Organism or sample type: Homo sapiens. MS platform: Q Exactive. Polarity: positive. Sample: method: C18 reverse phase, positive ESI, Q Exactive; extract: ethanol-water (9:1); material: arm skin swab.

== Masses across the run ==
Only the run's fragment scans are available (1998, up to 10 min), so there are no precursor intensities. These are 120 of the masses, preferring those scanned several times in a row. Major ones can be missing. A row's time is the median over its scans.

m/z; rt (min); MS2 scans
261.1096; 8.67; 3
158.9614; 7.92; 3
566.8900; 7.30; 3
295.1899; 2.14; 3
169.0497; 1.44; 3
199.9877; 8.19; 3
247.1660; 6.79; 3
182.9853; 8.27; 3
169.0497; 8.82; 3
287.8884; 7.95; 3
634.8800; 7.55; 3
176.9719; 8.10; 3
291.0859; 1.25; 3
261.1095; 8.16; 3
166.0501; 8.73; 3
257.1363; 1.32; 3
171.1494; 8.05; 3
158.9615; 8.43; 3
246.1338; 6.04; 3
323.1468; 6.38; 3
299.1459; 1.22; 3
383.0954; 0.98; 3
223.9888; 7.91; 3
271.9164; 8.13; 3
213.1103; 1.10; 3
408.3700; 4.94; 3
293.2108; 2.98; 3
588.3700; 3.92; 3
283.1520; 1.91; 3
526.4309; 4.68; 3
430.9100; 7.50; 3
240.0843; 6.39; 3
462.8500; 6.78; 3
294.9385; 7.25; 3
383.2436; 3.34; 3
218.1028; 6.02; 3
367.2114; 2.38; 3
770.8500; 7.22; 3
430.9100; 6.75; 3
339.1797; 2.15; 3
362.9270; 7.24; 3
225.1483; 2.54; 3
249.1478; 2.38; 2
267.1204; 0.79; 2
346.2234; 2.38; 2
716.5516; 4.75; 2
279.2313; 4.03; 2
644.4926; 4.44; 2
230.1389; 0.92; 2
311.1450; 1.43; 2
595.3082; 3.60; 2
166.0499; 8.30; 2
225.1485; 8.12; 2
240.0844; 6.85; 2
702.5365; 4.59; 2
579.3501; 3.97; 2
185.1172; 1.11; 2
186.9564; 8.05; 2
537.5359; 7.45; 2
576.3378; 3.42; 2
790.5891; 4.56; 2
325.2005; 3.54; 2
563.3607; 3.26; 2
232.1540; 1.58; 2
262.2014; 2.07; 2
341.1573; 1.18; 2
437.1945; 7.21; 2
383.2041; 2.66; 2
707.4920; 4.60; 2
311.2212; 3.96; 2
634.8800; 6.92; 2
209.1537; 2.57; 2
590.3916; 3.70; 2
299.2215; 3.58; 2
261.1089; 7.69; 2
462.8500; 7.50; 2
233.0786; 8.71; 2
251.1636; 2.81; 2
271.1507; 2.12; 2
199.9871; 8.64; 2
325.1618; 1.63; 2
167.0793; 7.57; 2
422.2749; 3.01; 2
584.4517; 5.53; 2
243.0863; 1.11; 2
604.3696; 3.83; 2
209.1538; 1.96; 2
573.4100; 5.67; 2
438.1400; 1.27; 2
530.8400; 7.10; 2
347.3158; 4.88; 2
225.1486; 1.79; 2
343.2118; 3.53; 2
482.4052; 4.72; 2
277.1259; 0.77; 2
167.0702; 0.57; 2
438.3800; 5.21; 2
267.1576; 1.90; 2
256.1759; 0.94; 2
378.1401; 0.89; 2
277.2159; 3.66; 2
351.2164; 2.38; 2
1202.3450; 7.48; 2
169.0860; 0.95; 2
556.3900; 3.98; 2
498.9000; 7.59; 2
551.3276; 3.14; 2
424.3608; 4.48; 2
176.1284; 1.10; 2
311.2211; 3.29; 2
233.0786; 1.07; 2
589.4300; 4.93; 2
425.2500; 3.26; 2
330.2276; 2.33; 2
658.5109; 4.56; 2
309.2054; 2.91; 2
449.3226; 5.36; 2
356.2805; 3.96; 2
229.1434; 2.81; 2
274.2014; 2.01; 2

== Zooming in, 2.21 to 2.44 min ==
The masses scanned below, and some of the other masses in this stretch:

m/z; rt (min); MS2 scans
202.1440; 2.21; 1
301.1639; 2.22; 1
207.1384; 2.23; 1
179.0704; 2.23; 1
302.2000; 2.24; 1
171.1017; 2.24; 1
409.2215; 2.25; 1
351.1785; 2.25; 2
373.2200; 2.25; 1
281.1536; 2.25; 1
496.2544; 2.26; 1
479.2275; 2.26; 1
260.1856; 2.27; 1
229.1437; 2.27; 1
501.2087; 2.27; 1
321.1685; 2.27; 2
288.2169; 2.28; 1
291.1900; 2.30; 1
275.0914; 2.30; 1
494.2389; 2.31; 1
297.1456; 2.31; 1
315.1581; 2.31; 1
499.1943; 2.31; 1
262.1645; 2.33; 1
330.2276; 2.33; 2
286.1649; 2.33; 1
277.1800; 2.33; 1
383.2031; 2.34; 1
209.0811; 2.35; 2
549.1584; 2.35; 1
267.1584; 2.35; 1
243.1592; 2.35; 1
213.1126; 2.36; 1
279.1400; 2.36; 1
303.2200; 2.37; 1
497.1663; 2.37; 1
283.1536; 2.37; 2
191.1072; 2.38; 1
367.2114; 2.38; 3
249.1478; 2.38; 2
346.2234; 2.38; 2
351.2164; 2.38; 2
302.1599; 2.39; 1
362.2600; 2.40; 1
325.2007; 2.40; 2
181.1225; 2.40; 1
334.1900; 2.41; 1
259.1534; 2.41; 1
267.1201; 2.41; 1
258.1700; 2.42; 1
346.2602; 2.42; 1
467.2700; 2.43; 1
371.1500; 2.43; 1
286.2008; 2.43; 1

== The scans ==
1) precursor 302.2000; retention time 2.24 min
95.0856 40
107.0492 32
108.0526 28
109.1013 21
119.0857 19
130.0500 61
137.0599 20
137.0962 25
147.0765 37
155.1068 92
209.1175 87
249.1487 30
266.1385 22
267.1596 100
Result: Low-mass fragments fit 109.1013 C8H13+, 95.0856 C7H11+.

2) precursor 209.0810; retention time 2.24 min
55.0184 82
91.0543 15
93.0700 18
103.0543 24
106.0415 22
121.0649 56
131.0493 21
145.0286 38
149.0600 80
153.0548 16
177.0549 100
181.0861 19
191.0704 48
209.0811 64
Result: Tentative: Sinapaldehyde (C11H12O4, [M+H]+), COc1cc(C=CC=O)cc(OC)c1O, or a close isomer. Compound class: Phenols.
Assigned peaks:
- 209.0811: C11H13O4+ (precursor)
- 191.0704: C11H11O3+ loss of H2O
- 177.0549: C10H9O3+ loss of CH4O
- 153.0548: C8H9O3+ loss of C3H4O
- 149.0600: C9H9O2+ loss of C2H4O2
- 145.0286: C9H5O2+
- 131.0493: C9H7O+ loss of C2H6O3
- 121.0649: C8H9O+ loss of C3H4O3
- 103.0543: C8H7+
- 93.0700: C7H9+
- 91.0543: C7H7+
- 55.0184: C3H3O+

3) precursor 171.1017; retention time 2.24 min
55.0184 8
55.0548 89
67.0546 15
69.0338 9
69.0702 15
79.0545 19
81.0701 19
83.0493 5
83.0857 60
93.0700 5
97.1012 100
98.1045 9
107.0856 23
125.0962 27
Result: Composition C9H15O3+; not identified further. Class: Lactones.
Assigned peaks:
- 107.0856: C8H11+ loss of CH2O2 + H2O
- 97.1012: C7H13+ loss of C2H2O3
- 93.0700: C7H9+ loss of C2H6O3
- 83.0857: C6H11+ loss of C3H4O3
- 83.0493: C5H7O+ loss of C4H8O2
- 81.0701: C6H9+ loss of C3H6O3
- 79.0545: C6H7+ loss of C3H8O3
- 69.0702: C5H9+
- 69.0338: C4H5O+
- 67.0546: C5H7+
- 55.0548: C4H7+
- 55.0184: C3H3O+

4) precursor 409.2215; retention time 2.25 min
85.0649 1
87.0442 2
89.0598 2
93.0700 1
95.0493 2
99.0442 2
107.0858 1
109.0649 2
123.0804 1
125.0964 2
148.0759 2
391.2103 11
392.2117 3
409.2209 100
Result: C20H34NaO7+; most likely C20H34O7 as [M+Na]+. No structure assigned. This scan alone may not settle the call.
Assigned peaks:
- 409.2209: C20H34NaO7+ (precursor)
- 391.2103: C20H32NaO6+ loss of H2O
- 109.0649: C7H9O+
- 107.0858: C8H11+
- 99.0442: C5H7O2+
- 95.0493: C6H7O+
- 93.0700: C7H9+
- 89.0598: C4H9O2+
- 87.0442: C4H7O2+
- 85.0649: C5H9O+

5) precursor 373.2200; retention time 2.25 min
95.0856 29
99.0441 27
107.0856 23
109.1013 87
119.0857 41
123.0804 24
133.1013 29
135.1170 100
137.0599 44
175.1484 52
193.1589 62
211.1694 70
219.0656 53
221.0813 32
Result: C19H33O7+; most likely C19H32O7 as [M+H]+. No structure assigned.
Ranked candidates for C19H32O7 [M+H]+:
- CC1=CC(=O)CC(C)(C)C1CCC(C)OC1OC(CO)C(O)C(O)C1O (0.12)
- other (0.88)
Assigned peaks:
- 211.1694: C13H23O2+
- 193.1589: C13H21O+
- 175.1484: C13H19+
- 137.0599: C8H9O2+
- 135.1170: C10H15+
- 133.1013: C10H13+
- 119.0857: C9H11+
- 109.1013: C8H13+
- 107.0856: C8H11+
- 99.0441: C5H7O2+
- 95.0856: C7H11+

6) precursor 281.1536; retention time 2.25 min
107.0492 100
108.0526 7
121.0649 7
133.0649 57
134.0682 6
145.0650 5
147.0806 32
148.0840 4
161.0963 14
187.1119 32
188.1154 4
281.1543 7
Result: Composition C19H21O2+; not identified further.
Assigned peaks:
- 281.1543: C19H21O2+ (precursor)
- 187.1119: C13H15O+ loss of C6H6O
- 161.0963: C11H13O+
- 147.0806: C10H11O+
- 145.0650: C10H9O+
- 133.0649: C9H9O+
- 121.0649: C8H9O+
- 107.0492: C7H7O+

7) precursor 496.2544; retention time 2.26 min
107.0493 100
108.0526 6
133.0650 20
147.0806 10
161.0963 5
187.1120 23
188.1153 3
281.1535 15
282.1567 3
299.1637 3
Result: [M+NH4]+ of C25H34O9; a weak lead is OCC1OC(OC(CCc2ccc(O)cc2)CC(O)CCc2ccc(O)cc2)C(O)C(O)C1O or something close to it.
Assigned peaks:
- 187.1120: C13H15O+
- 161.0963: C11H13O+
- 147.0806: C10H11O+
- 133.0650: C9H9O+
- 107.0493: C7H7O+

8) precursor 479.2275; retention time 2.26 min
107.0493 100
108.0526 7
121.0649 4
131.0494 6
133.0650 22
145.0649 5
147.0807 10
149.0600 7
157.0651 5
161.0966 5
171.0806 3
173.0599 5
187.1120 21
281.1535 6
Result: Comes out with scan 7, and together they fit one molecule, C25H34O9, as [M+NH4]+ there and [M+H]+ here. [M+H]+ of C25H34O9; a weak lead is OCC1OC(OC(CCc2ccc(O)cc2)CC(O)CCc2ccc(O)cc2)C(O)C(O)C1O or something close to it.
Assigned peaks:
- 281.1535: C19H21O2+
- 187.1120: C13H15O+
- 173.0599: C11H9O2+
- 161.0966: C11H13O+
- 157.0651: C11H9O+
- 149.0600: C9H9O2+
- 147.0807: C10H11O+
- 145.0649: C10H9O+
- 133.0650: C9H9O+
- 131.0494: C9H7O+
- 107.0493: C7H7O+

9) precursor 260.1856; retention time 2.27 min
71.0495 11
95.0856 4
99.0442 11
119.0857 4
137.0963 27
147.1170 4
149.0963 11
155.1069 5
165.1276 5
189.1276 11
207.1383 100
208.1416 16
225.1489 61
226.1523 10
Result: C13H26NO4+; most likely C13H22O4 as [M+NH4]+. No structure assigned.
Assigned peaks:
- 225.1489: C13H21O3+ loss of H2O + NH3
- 207.1383: C13H19O2+ loss of 2 H2O + NH3
- 189.1276: C13H17O+
- 165.1276: C11H17O+
- 155.1069: C9H15O2+
- 149.0963: C10H13O+
- 147.1170: C11H15+
- 137.0963: C9H13O+
- 99.0442: C5H7O2+
- 95.0856: C7H11+
- 71.0495: C4H7O+

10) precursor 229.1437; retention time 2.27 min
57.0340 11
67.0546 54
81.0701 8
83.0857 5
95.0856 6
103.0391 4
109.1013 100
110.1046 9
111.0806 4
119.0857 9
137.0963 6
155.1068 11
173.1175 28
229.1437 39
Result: C12H21O4+; most likely C12H20O4 as [M+H]+. No structure assigned.
Assigned peaks:
- 229.1437: C12H21O4+ (precursor)
- 173.1175: C9H17O3+ loss of C3H4O
- 155.1068: C9H15O2+ loss of C3H6O2
- 137.0963: C9H13O+ loss of C3H8O3
- 119.0857: C9H11+
- 111.0806: C7H11O+
- 109.1013: C8H13+
- 103.0391: C4H7O3+
- 95.0856: C7H11+
- 83.0857: C6H11+
- 81.0701: C6H9+
- 67.0546: C5H7+
- 57.0340: C3H5O+

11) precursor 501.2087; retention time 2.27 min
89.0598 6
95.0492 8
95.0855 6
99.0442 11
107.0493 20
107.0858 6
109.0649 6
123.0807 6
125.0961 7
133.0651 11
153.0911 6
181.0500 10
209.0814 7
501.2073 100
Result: Appears at about the same time as scan 7, and the two masses fit one molecule, C25H34O9, as [M+NH4]+ there and [M+Na]+ here. So this ion is probably C25H34NaO9+.
Assigned peaks:
- 501.2073: C25H34NaO9+ (precursor)
- 209.0814: C11H13O4+
- 181.0500: C9H9O4+
- 153.0911: C9H13O2+
- 133.0651: C9H9O+
- 109.0649: C7H9O+
- 107.0858: C8H11+
- 107.0493: C7H7O+
- 99.0442: C5H7O2+
- 95.0855: C7H11+
- 95.0492: C6H7O+
- 89.0598: C4H9O2+

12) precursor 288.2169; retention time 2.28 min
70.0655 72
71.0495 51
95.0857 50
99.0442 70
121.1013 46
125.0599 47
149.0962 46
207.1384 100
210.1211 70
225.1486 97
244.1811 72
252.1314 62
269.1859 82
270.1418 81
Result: Tentative composition C15H30NO4+.
Assigned peaks:
- 225.1486: C13H21O3+
- 207.1384: C13H19O2+
- 149.0962: C10H13O+
- 125.0599: C7H9O2+
- 99.0442: C5H7O2+
- 95.0857: C7H11+
- 71.0495: C4H7O+
- 70.0655: C4H8N+

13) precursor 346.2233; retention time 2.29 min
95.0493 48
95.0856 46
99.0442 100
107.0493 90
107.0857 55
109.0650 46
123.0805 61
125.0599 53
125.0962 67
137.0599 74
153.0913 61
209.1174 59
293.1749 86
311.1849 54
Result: C17H32NO6+; most likely C17H28O6 as [M+NH4]+. No structure assigned. This scan alone may not settle the call.
Assigned peaks:
- 311.1849: C17H27O5+ loss of H2O + NH3
- 293.1749: C17H25O4+ loss of 2 H2O + NH3
- 153.0913: C9H13O2+
- 137.0599: C8H9O2+
- 125.0599: C7H9O2+
- 109.0650: C7H9O+
- 107.0857: C8H11+
- 107.0493: C7H7O+
- 99.0442: C5H7O2+
- 95.0856: C7H11+
- 95.0493: C6H7O+

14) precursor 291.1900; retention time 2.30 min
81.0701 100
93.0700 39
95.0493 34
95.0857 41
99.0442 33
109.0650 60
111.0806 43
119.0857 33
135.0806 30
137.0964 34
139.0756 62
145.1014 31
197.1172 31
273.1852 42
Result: Low-mass fragments fit 145.1014 C11H13+, 119.0857 C9H11+, 95.0857 C7H11+, 93.0700 C7H9+, 81.0701 C6H9+. Formula candidates: C13H27N2O5+, score 0.08.

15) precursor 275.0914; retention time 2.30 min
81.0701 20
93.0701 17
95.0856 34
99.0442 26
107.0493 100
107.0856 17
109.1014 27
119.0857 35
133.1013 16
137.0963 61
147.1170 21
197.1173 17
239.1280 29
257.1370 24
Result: Formula candidates: C15H15O5+, score 0.65. The first would be C15H14O5 as [M+H]+. Under C15H15O5+: fragments: 119.0857 C9H11+, 107.0856 C8H11+, 107.0493 C7H7O+, 99.0442 C5H7O2+, 95.0856 C7H11+, 93.0701 C7H9+, 81.0701 C6H9+.

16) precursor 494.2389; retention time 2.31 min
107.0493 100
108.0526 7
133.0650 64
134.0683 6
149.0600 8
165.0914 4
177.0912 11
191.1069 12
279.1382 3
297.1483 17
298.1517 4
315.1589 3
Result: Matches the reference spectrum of 1,7-bis(4-hydroxyphenyl)-5-[(2R,3R,4S,5S,6R)-3,4,5-trihydroxy-6-(hydroxymethyl)oxan-2-yl]oxyheptan-3-one. Formula C25H32O9, ion [M+NH4]+, structure O=C(CCc1ccc(O)cc1)CC(CCc1ccc(O)cc1)OC1OC(CO)C(O)C(O)C1O. Regioisomers cannot be ruled out by MS2.
Assigned peaks:
- 315.1589: C19H23O4+
- 297.1483: C19H21O3+
- 191.1069: C12H15O2+
- 177.0912: C11H13O2+
- 165.0914: C10H13O2+
- 149.0600: C9H9O2+
- 133.0650: C9H9O+
- 107.0493: C7H7O+

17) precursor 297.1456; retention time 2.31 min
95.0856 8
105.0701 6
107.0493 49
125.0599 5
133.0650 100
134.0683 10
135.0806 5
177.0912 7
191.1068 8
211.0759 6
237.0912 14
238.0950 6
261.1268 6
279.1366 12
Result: Neutral losses: H2O to 279.1366. Formula candidates: C12H26O6P+, score 0.73; C14H21N2O5+, score 0.20. The first would be C12H25O6P as [M+H]+. Under C12H26O6P+: assigned ions: 279.1366 C12H24O5P+, 261.1268 C12H22O4P+, 191.1068 C12H15O2+, 177.0912 C11H13O2+, 135.0806 C9H11O+, 133.0650 C9H9O+, 125.0599 C7H9O2+, 107.0493 C7H7O+, 105.0701 C8H9+, 95.0856 C7H11+.

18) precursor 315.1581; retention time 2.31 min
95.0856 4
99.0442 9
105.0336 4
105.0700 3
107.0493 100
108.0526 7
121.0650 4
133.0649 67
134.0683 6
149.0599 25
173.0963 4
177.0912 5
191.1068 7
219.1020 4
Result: [M+H]+ of C19H22O4. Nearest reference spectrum Platyphyllonol, O=C(CCc1ccc(O)cc1)CC(O)CCc1ccc(O)cc1; the fit is partial, so an isomer is as likely. Class: Phenylpropanoids and polyketides > Diarylheptanoids.
Assigned peaks:
- 133.0649: C9H9O+
- 121.0650: C8H9O+
- 107.0493: C7H7O+
- 105.0700: C8H9+

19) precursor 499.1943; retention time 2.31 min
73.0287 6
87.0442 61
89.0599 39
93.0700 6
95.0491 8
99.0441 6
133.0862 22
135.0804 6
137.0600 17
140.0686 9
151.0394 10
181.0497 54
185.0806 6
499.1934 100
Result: Comes out with scan 16, and the two masses fit one molecule, C25H32O9, as [M+NH4]+ there and [M+Na]+ here. So this ion is probably C25H32NaO9+.
Assigned peaks:
- 499.1934: C25H32NaO9+ (precursor)
- 185.0806: C9H13O4+
- 181.0497: C9H9O4+
- 151.0394: C8H7O3+
- 137.0600: C8H9O2+
- 135.0804: C9H11O+
- 133.0862: C6H13O3+
- 99.0441: C5H7O2+
- 95.0491: C6H7O+
- 93.0700: C7H9+
- 89.0599: C4H9O2+
- 87.0442: C4H7O2+
- 73.0287: C3H5O2+

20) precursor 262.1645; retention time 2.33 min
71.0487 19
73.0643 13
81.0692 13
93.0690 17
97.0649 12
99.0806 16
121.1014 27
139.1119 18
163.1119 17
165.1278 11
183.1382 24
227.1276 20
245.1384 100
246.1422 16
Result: Composition C12H24NO5+; not identified further.
Assigned peaks:
- 245.1384: C12H21O5+ loss of NH3
- 227.1276: C12H19O4+ loss of H2O + NH3
- 183.1382: C11H19O2+ loss of CH5NO3
- 165.1278: C11H17O+
- 163.1119: C11H15O+
- 139.1119: C9H15O+
- 99.0806: C6H11O+
- 97.0649: C6H9O+
- 93.0690: C7H9+
- 81.0692: C6H9+
- 73.0643: C4H9O+
- 71.0487: C4H7O+

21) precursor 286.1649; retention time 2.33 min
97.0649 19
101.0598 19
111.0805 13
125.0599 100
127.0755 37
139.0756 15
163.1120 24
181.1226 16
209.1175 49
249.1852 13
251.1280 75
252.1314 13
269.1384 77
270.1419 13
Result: C14H24NO5+; most likely C14H20O5 as [M+NH4]+. No structure assigned.
Ranked candidates for C14H20O5 [M+NH4]+:
- CC1(C2CCC(C3(C)CCC(=O)O3)O2)CCC(=O)O1 (0.47)
- other (0.53)
Assigned peaks:
- 269.1384: C14H21O5+ loss of NH3
- 251.1280: C14H19O4+ loss of H2O + NH3
- 209.1175: C12H17O3+ loss of C2H7NO2
- 181.1226: C11H17O2+
- 163.1120: C11H15O+
- 139.0756: C8H11O2+
- 127.0755: C7H11O2+
- 125.0599: C7H9O2+
- 111.0805: C7H11O+
- 101.0598: C5H9O2+
- 97.0649: C6H9O+

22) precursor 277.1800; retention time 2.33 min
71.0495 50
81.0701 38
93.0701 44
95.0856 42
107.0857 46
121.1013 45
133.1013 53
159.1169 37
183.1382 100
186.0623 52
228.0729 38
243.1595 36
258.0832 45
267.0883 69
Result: Tentative composition C17H25O3+.
Assigned peaks:
- 183.1382: C11H19O2+ loss of C6H6O
- 159.1169: C12H15+
- 133.1013: C10H13+
- 107.0857: C8H11+
- 95.0856: C7H11+
- 93.0701: C7H9+
- 81.0701: C6H9+
- 71.0495: C4H7O+

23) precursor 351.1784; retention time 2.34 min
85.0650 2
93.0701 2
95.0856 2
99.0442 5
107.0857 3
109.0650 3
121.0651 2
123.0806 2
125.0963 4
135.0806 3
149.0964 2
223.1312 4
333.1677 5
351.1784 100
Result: C17H28NaO6+; most likely C17H28O6 as [M+Na]+. No structure assigned.
Assigned peaks:
- 351.1784: C17H28NaO6+ (precursor)
- 333.1677: C17H26NaO5+ loss of H2O
- 223.1312: C11H20NaO3+
- 149.0964: C10H13O+
- 135.0806: C9H11O+
- 121.0651: C8H9O+
- 109.0650: C7H9O+
- 107.0857: C8H11+
- 99.0442: C5H7O2+
- 95.0856: C7H11+
- 93.0701: C7H9+
- 85.0650: C5H9O+

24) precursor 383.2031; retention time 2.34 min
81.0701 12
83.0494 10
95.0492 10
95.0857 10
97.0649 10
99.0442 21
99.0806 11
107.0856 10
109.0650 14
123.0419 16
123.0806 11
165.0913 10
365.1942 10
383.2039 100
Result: Tentative composition C18H32NaO7+. This scan alone may not settle the call.
Assigned peaks:
- 383.2039: C18H32NaO7+ (precursor)
- 365.1942: C18H30NaO6+ loss of H2O
- 165.0913: C10H13O2+
- 123.0419: C5H8NaO2+
- 109.0650: C7H9O+
- 107.0856: C8H11+
- 99.0806: C6H11O+
- 99.0442: C5H7O2+
- 97.0649: C6H9O+
- 95.0857: C7H11+
- 95.0492: C6H7O+
- 83.0494: C5H7O+
- 81.0701: C6H9+

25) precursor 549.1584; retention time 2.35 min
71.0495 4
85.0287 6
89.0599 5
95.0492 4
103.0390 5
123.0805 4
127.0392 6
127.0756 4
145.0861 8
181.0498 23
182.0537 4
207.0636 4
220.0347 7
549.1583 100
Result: C24H30NaO13+; most likely C24H30O13 as [M+Na]+. No structure assigned. Class: Tannins.
Ranked candidates for C24H30O13 [M+Na]+:
- COc1cc(C(=O)OCC2OC(Oc3c(OC)cc(CO)cc3OC)C(O)C(O)C2O)cc(OC)c1O (in silico) (0.16)
- COc1cc(C(=O)OCC2OC(Oc3cc(OC)c(OC)c(OC)c3)C(O)C(O)C2O)cc(OC)c1O (0.05)
- other (0.79)
Assigned peaks:
- 549.1583: C24H30NaO13+ (precursor)
- 220.0347: C9H9NaO5+•
- 207.0636: C9H12NaO4+
- 181.0498: C9H9O4+
- 145.0861: C7H13O3+
- 127.0756: C7H11O2+
- 127.0392: C6H7O3+
- 103.0390: C4H7O3+
- 95.0492: C6H7O+
- 89.0599: C4H9O2+
- 85.0287: C4H5O2+
- 71.0495: C4H7O+

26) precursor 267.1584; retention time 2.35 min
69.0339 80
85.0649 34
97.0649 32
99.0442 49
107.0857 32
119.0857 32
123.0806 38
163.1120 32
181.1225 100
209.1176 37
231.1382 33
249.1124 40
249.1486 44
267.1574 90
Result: Composition C15H23O4+; not identified further.
Ranked candidates for C15H24O5 [M+H-H2O]+:
- Dihydroartemisinin, CC1CCC2C(C)C(O)OC3OC4(C)CCC1C32OO4 (0.07)
- CC(=O)CC(O)C1(C)CCC2OC(C)(C=O)CCC2O1 (0.03)
- other (0.90)
Assigned peaks:
- 267.1574: C15H23O4+ (precursor)
- 249.1486: C15H21O3+ loss of H2O
- 231.1382: C15H19O2+ loss of 2 H2O
- 209.1176: C12H17O3+ loss of C3H6O
- 181.1225: C11H17O2+ loss of C4H6O2
- 163.1120: C11H15O+
- 119.0857: C9H11+
- 107.0857: C8H11+
- 99.0442: C5H7O2+
- 97.0649: C6H9O+
- 85.0649: C5H9O+
- 69.0339: C4H5O+

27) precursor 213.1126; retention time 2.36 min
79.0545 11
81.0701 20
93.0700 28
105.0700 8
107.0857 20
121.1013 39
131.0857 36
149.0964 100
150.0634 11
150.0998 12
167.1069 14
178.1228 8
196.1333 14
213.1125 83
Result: C11H17O4+; most likely C11H16O4 as [M+H]+. No structure assigned.
Assigned peaks:
- 213.1125: C11H17O4+ (precursor)
- 167.1069: C10H15O2+ loss of CH2O2
- 149.0964: C10H13O+ loss of CH2O2 + H2O
- 131.0857: C10H11+
- 107.0857: C8H11+
- 105.0700: C8H9+
- 93.0700: C7H9+
- 81.0701: C6H9+
- 79.0545: C6H7+

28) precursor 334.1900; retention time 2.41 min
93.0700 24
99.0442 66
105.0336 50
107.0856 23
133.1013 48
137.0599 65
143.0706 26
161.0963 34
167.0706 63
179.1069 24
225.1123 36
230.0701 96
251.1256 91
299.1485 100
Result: Low-mass fragments fit 133.1013 C10H13+, 107.0856 C8H11+, 93.0700 C7H9+.

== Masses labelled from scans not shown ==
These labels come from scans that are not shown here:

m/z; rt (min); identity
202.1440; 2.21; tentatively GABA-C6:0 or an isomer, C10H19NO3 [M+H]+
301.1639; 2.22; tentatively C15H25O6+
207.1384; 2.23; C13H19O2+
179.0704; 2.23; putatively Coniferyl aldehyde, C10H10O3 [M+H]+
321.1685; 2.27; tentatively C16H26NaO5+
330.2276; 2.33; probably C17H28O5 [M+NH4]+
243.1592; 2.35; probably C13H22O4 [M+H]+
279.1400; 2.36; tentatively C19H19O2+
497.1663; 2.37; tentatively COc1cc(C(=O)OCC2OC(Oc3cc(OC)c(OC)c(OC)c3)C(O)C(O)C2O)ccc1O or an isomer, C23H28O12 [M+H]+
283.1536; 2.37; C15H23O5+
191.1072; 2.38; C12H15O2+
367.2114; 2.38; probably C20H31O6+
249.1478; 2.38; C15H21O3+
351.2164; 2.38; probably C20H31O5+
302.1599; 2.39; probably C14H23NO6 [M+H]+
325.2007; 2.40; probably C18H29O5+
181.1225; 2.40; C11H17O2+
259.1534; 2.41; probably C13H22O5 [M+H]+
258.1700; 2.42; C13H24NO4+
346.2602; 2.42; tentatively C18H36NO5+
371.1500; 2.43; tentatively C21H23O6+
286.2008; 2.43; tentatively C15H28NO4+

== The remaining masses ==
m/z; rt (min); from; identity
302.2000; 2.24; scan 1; no label
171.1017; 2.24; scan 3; C9H15O3+
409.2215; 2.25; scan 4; probably C20H34O7 [M+Na]+
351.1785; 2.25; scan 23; probably C17H28O6 [M+Na]+
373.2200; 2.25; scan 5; probably C19H32O7 [M+H]+
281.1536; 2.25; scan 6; C19H21O2+
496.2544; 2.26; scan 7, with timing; probably [M+NH4]+ of the molecule that gives 479.2275 (C25H34O9)
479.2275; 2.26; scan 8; tentatively OCC1OC(OC(CCc2ccc(O)cc2)CC(O)CCc2ccc(O)cc2)C(O)C(O)C1O or an isomer, C25H34O9 [M+H]+
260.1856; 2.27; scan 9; probably C13H22O4 [M+NH4]+
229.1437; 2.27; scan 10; probably C12H20O4 [M+H]+
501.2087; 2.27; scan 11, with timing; probably [M+Na]+ of the molecule that gives 479.2275 (C25H34O9)
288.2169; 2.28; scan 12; tentatively C15H30NO4+
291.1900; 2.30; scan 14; no label
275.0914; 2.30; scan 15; no label
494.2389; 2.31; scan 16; putatively 1,7-bis(4-hydroxyphenyl)-5-[(2R,3R,4S,5S,6R)-3,4,5-trihydroxy-6-(hydroxymethyl)oxan-2-yl]oxyheptan-3-one or an isomer, C25H32O9 [M+NH4]+
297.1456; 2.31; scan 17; no label
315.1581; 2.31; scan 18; tentatively Platyphyllonol or an isomer, C19H22O4 [M+H]+
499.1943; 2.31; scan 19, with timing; probably [M+Na]+ of the molecule that gives 494.2389 (C25H32O9)
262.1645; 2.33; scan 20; C12H24NO5+
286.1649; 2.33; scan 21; probably C14H20O5 [M+NH4]+
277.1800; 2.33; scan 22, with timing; probably [M+H-2H2O]+ of the molecule that gives 330.2276 (C17H28O5)
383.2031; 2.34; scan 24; tentatively C18H32NaO7+
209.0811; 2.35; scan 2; tentatively Sinapaldehyde or an isomer, C11H12O4 [M+H]+
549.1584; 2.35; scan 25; probably C24H30O13 [M+Na]+
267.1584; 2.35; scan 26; C15H23O4+
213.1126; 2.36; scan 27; probably C11H16O4 [M+H]+
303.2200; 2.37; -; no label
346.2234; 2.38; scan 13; probably C17H28O6 [M+NH4]+
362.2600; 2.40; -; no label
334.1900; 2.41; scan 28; no label
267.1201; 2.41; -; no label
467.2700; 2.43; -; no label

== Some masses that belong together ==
- At 2.26 min, 3 masses probably come from one molecule, tentatively OCC1OC(OC(CCc2ccc(O)cc2)CC(O)CCc2ccc(O)cc2)C(O)C(O)C1O or an isomer (C25H34O9): 479.2275 [M+H]+, 501.2087 [M+Na]+ and 496.2544 [M+NH4]+.
- At 2.31 min, 2 masses probably come from one molecule, putatively 1,7-bis(4-hydroxyphenyl)-5-[(2R,3R,4S,5S,6R)-3,4,5-trihydroxy-6-(hydroxymethyl)oxan-2-yl]oxyheptan-3-one or an isomer (C25H32O9): 494.2389 [M+NH4]+ and 499.1943 [M+Na]+.
- At 2.33 min, 2 masses probably come from one molecule, C17H28O5: 330.2276 [M+NH4]+ and 277.1800 [M+H-2H2O]+.